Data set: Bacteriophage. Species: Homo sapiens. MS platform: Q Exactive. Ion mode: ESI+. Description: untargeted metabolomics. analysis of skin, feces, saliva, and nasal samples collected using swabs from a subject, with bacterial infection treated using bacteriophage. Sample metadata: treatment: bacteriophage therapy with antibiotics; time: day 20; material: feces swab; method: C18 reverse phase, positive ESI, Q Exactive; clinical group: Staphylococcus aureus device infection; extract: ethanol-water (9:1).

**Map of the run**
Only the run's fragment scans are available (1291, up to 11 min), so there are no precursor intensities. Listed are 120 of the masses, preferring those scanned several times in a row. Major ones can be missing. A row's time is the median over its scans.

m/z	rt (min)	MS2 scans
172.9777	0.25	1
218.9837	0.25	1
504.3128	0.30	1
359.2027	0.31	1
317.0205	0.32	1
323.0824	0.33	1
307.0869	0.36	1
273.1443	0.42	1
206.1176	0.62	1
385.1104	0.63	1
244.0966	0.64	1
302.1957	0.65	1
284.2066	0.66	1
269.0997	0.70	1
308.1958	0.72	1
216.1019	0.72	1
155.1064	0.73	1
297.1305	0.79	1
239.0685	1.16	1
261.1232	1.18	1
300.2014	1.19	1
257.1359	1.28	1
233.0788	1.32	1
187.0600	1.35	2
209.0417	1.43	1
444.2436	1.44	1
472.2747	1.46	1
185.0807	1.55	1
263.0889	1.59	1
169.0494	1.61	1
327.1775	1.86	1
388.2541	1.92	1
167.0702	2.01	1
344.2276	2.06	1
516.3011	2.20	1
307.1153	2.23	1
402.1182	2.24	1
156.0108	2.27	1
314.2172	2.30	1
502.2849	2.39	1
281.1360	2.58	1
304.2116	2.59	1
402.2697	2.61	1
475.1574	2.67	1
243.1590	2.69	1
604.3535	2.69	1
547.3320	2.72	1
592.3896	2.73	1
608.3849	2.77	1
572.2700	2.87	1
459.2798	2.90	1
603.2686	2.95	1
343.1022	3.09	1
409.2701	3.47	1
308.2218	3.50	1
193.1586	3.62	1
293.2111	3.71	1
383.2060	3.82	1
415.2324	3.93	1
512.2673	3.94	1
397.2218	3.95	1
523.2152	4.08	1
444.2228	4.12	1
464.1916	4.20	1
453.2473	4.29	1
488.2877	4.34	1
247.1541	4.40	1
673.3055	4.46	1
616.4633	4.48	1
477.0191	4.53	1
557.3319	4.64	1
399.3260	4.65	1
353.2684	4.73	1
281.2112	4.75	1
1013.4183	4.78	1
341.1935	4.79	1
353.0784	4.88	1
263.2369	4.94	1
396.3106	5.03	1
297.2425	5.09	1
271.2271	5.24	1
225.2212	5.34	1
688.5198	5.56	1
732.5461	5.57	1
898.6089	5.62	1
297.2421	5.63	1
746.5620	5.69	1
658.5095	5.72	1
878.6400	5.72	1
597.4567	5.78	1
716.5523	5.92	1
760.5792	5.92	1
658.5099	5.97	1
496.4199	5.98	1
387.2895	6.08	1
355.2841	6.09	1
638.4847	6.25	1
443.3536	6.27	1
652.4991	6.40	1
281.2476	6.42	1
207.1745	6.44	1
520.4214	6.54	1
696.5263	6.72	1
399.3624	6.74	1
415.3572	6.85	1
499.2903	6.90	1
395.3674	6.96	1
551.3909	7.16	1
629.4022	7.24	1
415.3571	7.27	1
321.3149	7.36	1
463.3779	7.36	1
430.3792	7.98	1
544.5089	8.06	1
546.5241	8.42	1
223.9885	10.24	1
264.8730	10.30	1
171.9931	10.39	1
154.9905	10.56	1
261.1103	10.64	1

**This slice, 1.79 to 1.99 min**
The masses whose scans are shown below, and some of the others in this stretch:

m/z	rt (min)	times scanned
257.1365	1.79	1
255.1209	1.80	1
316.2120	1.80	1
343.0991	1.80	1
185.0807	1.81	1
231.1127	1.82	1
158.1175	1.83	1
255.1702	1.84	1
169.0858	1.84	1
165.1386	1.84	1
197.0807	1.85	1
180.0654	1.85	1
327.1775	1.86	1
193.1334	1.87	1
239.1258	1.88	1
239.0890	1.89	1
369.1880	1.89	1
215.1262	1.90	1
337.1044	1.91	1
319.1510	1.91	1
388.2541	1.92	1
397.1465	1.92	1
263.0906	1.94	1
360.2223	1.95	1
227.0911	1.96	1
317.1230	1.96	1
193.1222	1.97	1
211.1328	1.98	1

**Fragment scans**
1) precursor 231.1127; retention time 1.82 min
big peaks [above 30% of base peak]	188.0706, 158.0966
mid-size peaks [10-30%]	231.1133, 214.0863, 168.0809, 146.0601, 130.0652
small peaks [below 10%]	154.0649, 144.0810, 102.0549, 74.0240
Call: Fragments: 188.0706 C11H10NO2+, 158.0966 C11H12N+. Tetrahydroharman-3-carboxylic acid, C13H14N2O2, [M+H]+, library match (level 2). SMILES CC1NC(C(=O)O)Cc2c1[nH]c1ccccc21. Belongs to Alkaloids and derivatives / Harmala alkaloids.

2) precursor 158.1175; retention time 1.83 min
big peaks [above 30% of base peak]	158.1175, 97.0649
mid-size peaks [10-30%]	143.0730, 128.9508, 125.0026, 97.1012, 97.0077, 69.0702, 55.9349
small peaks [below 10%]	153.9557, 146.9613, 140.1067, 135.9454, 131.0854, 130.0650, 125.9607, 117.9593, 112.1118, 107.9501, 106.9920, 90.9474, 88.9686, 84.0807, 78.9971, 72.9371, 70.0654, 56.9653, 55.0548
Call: The ion is C8H16NO2+. This scan alone may not settle the call.

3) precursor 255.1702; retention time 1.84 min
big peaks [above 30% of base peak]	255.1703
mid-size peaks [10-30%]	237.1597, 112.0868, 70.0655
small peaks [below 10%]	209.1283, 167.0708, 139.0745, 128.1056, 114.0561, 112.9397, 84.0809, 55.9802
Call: Losses from the precursor: H2O to 237.1597, C2H6O to 209.1283. Tentative composition C13H23N2O3+. This scan alone may not settle the call. (p = 0.69)

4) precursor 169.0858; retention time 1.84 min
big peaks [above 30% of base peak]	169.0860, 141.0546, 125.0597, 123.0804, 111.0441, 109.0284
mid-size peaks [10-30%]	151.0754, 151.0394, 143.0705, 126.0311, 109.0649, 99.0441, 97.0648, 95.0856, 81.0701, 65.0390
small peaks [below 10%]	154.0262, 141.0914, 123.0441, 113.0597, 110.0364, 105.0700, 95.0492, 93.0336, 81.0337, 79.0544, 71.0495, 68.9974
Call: The ion is C9H13O3+. (p = 1.00)

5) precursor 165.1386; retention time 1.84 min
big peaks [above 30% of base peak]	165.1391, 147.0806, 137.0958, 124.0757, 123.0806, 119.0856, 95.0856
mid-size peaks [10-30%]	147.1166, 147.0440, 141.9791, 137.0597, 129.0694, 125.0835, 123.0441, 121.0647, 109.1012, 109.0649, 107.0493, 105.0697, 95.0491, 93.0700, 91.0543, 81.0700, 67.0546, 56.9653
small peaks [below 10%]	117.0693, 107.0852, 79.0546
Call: By mass alone: 119.0856 C9H11+, 105.0697 C8H9+, 95.0856 C7H11+, 93.0700 C7H9+, 91.0543 C7H7+. Possible markers: 91.0543 (benzyl or tropylium). No confident formula. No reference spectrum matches.

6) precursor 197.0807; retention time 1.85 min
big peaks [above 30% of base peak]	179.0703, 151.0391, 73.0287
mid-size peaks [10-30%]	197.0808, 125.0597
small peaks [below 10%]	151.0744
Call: Losses from the precursor: H2O to 179.0703, C2H6O to 151.0391. Tentatively beta-Hydroxypropiovanillone, COc1cc(C(=O)CCO)ccc1O (C10H12O4, [M+H]+). (p = 0.58). Likely class: Organooxygen compounds.
Possible structures for C10H12O4 [M+H]+ (probability): beta-Hydroxypropiovanillone, COc1cc(C(=O)CCO)ccc1O 0.58; 3-hydroxy-1-(3-hydroxy-4-methoxyphenyl)propan-1-one, COc1ccc(C(=O)CCO)cc1O 0.03; other 0.39

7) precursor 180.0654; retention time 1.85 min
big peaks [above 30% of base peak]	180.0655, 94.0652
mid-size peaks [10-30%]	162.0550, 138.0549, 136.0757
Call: Level 2: 4-Acetamidobenzoic acid | C9H9NO3 | [M+H]+ | OC(=O)c1ccc(NC(C)=O)cc1. (Benzenoids > Benzene and substituted derivatives)

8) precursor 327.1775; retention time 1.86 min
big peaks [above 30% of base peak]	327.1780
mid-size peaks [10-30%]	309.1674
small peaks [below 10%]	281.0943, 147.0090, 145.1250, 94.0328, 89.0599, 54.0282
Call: Losses from the precursor: H2O to 309.1674. Tentative composition C15H28NaO6+. This scan alone may not settle the call. (p = 0.77)

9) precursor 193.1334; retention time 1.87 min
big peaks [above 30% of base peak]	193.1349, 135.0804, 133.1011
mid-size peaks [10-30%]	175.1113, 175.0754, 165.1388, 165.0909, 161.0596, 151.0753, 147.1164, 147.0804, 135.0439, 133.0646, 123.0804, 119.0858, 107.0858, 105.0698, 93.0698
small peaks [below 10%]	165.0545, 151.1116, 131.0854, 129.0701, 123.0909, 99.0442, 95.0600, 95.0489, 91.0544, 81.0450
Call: The ion is C11H17N2O+. (p = 0.99)

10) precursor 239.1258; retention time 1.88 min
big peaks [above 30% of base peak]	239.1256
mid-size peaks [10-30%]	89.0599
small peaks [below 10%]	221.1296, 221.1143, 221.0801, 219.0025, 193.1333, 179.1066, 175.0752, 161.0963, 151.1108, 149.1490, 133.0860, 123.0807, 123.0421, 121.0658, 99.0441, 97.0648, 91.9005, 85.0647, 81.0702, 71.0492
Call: Losses from the precursor: H2O to 221.1143. C11H20NaO4+; most likely C11H20O4 as [M+Na]+. No structure assigned. This scan alone may not settle the call. (p = 0.92)

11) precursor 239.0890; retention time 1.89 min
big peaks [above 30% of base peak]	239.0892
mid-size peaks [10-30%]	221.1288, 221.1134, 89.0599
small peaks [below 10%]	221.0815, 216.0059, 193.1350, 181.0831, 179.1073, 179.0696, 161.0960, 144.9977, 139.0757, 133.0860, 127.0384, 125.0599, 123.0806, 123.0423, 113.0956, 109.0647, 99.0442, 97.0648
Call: C10H16NaO5+; most likely C10H16O5 as [M+Na]+. No structure assigned. This scan alone may not settle the call. (p = 0.87)

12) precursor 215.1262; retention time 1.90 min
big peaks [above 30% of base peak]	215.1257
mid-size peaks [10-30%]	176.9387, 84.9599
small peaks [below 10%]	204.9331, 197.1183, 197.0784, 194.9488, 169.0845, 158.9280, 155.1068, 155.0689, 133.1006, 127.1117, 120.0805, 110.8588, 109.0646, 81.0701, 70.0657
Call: Reads as inorganic or metal-containing ion. (p = 0.80)

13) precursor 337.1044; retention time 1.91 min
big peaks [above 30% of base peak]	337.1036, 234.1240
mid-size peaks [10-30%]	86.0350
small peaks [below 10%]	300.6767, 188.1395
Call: Tentative composition C18H18NaO5+.

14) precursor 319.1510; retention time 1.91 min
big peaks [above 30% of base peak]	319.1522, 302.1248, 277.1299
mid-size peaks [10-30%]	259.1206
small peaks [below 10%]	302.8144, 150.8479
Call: Losses from the precursor: NH3 to 302.1248. Fragment formulas: 302.1248 C14H16N5O3+, 277.1299 C13H17N4O3+. Tentative composition C14H19N6O3+. (p = 0.59).
Possible structures for C14H18N6O3 [M+H]+ (probability): COc1cc(OC)c(C2=NC3N=C(N)NC(N)=C3N2)c(OC)c1 0.12; other 0.88

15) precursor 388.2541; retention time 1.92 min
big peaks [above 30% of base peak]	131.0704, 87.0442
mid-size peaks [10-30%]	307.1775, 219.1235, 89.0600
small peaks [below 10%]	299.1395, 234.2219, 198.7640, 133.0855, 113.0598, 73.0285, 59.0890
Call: Tentatively Octaethylene glycol, OCCOCCOCCOCCOCCOCCOCCOCCO (C16H34O9, [M+NH4]+). (p = 0.64). Likely class: Organooxygen compounds.
Possible structures for C16H34O9 [M+NH4]+ (probability): Octaethylene glycol, OCCOCCOCCOCCOCCOCCOCCOCCO 0.64; other 0.36

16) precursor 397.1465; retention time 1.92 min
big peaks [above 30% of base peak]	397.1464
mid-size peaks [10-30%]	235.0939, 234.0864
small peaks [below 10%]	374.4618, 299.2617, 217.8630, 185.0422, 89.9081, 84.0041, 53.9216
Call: Losses from the precursor: C6H10O5 to 235.0939. [M+Na]+ of C17H26O9; a weak lead is Dihydrosyringin, COc1cc(CCCO)cc(OC)c1OC1OC(CO)C(O)C(O)C1O or something close to it. (p = 0.51) Likely class: Organooxygen compounds.

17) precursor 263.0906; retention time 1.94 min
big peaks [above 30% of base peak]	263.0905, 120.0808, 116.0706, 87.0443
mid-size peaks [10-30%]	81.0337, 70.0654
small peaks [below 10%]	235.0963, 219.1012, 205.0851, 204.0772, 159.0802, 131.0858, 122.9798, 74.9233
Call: Losses from the precursor: CO to 235.0963, CO2 to 219.1012. By mass alone: 120.0808 C8H10N+, 116.0706 C5H10NO2+, 87.0443 C4H7O2+, 81.0337 C5H5O+, 70.0654 C4H8N+. Possible markers: 120.0808 (phenylalanine immonium), 70.0654 (proline immonium). No confident formula. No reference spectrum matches.

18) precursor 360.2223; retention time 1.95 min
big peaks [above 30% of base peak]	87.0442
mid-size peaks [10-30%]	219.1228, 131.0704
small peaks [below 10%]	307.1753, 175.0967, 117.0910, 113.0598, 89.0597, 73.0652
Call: By mass alone: 131.0704 C6H11O3+, 113.0598 C6H9O2+, 89.0597 C4H9O2+, 87.0442 C4H7O2+, 73.0652 C4H9O+. No confident formula. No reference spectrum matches.

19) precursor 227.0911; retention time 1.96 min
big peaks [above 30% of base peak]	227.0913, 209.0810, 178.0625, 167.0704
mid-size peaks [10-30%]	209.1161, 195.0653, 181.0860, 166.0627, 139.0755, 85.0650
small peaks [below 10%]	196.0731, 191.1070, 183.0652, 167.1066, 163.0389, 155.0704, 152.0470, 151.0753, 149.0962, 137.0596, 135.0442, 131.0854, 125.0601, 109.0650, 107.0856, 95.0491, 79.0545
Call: The ion is C11H15O5+. (p = 1.00)

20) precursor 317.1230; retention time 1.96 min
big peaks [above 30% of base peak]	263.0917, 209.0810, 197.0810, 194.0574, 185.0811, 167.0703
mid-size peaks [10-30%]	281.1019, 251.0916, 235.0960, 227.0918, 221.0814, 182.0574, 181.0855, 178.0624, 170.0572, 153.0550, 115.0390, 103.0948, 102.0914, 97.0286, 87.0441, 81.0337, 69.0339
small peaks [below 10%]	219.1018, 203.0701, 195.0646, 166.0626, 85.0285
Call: Fragment formulas: 263.0917 C14H15O5+, 227.0918 C11H15O5+, 209.0810 C11H13O4+, 197.0810 C10H13O4+, 185.0811 C9H13O4+, 167.0703 C9H11O3+. C14H21O8+; most likely C14H20O8 as [M+H]+. No structure assigned. (p = 0.97)

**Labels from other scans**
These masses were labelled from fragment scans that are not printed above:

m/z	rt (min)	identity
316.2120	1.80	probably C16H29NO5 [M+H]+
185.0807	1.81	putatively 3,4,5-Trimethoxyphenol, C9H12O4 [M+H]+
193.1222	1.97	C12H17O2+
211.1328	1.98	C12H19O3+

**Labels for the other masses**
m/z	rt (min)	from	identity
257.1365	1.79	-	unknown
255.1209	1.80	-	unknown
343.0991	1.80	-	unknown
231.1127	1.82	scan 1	putatively Tetrahydroharman-3-carboxylic acid, C13H14N2O2 [M+H]+
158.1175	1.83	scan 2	probably C8H16NO2+
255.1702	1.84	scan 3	tentatively C13H23N2O3+
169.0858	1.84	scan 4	C9H13O3+
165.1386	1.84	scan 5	unknown
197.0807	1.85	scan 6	tentatively beta-Hydroxypropiovanillone, C10H12O4 [M+H]+
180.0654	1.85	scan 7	putatively 4-Acetamidobenzoic acid, C9H9NO3 [M+H]+
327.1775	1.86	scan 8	tentatively C15H28NaO6+
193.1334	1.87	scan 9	C11H17N2O+
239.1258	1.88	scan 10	probably C11H20O4 [M+Na]+
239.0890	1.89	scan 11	probably C10H16O5 [M+Na]+
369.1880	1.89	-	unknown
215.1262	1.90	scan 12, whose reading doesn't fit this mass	unknown
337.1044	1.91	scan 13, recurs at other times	tentatively C18H18NaO5+ (perhaps background, or a peak's tail)
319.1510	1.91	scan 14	tentatively C14H19N6O3+
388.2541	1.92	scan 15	tentatively Octaethylene glycol, C16H34O9 [M+NH4]+, usually a lab contaminant
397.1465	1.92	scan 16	tentatively Dihydrosyringin or an isomer, C17H26O9 [M+Na]+
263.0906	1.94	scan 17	unknown
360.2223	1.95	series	likely an ethoxylated polymer, one of a series 44.026 Da apart in neutral mass
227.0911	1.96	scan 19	C11H15O5+
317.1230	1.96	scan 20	probably C14H20O8 [M+H]+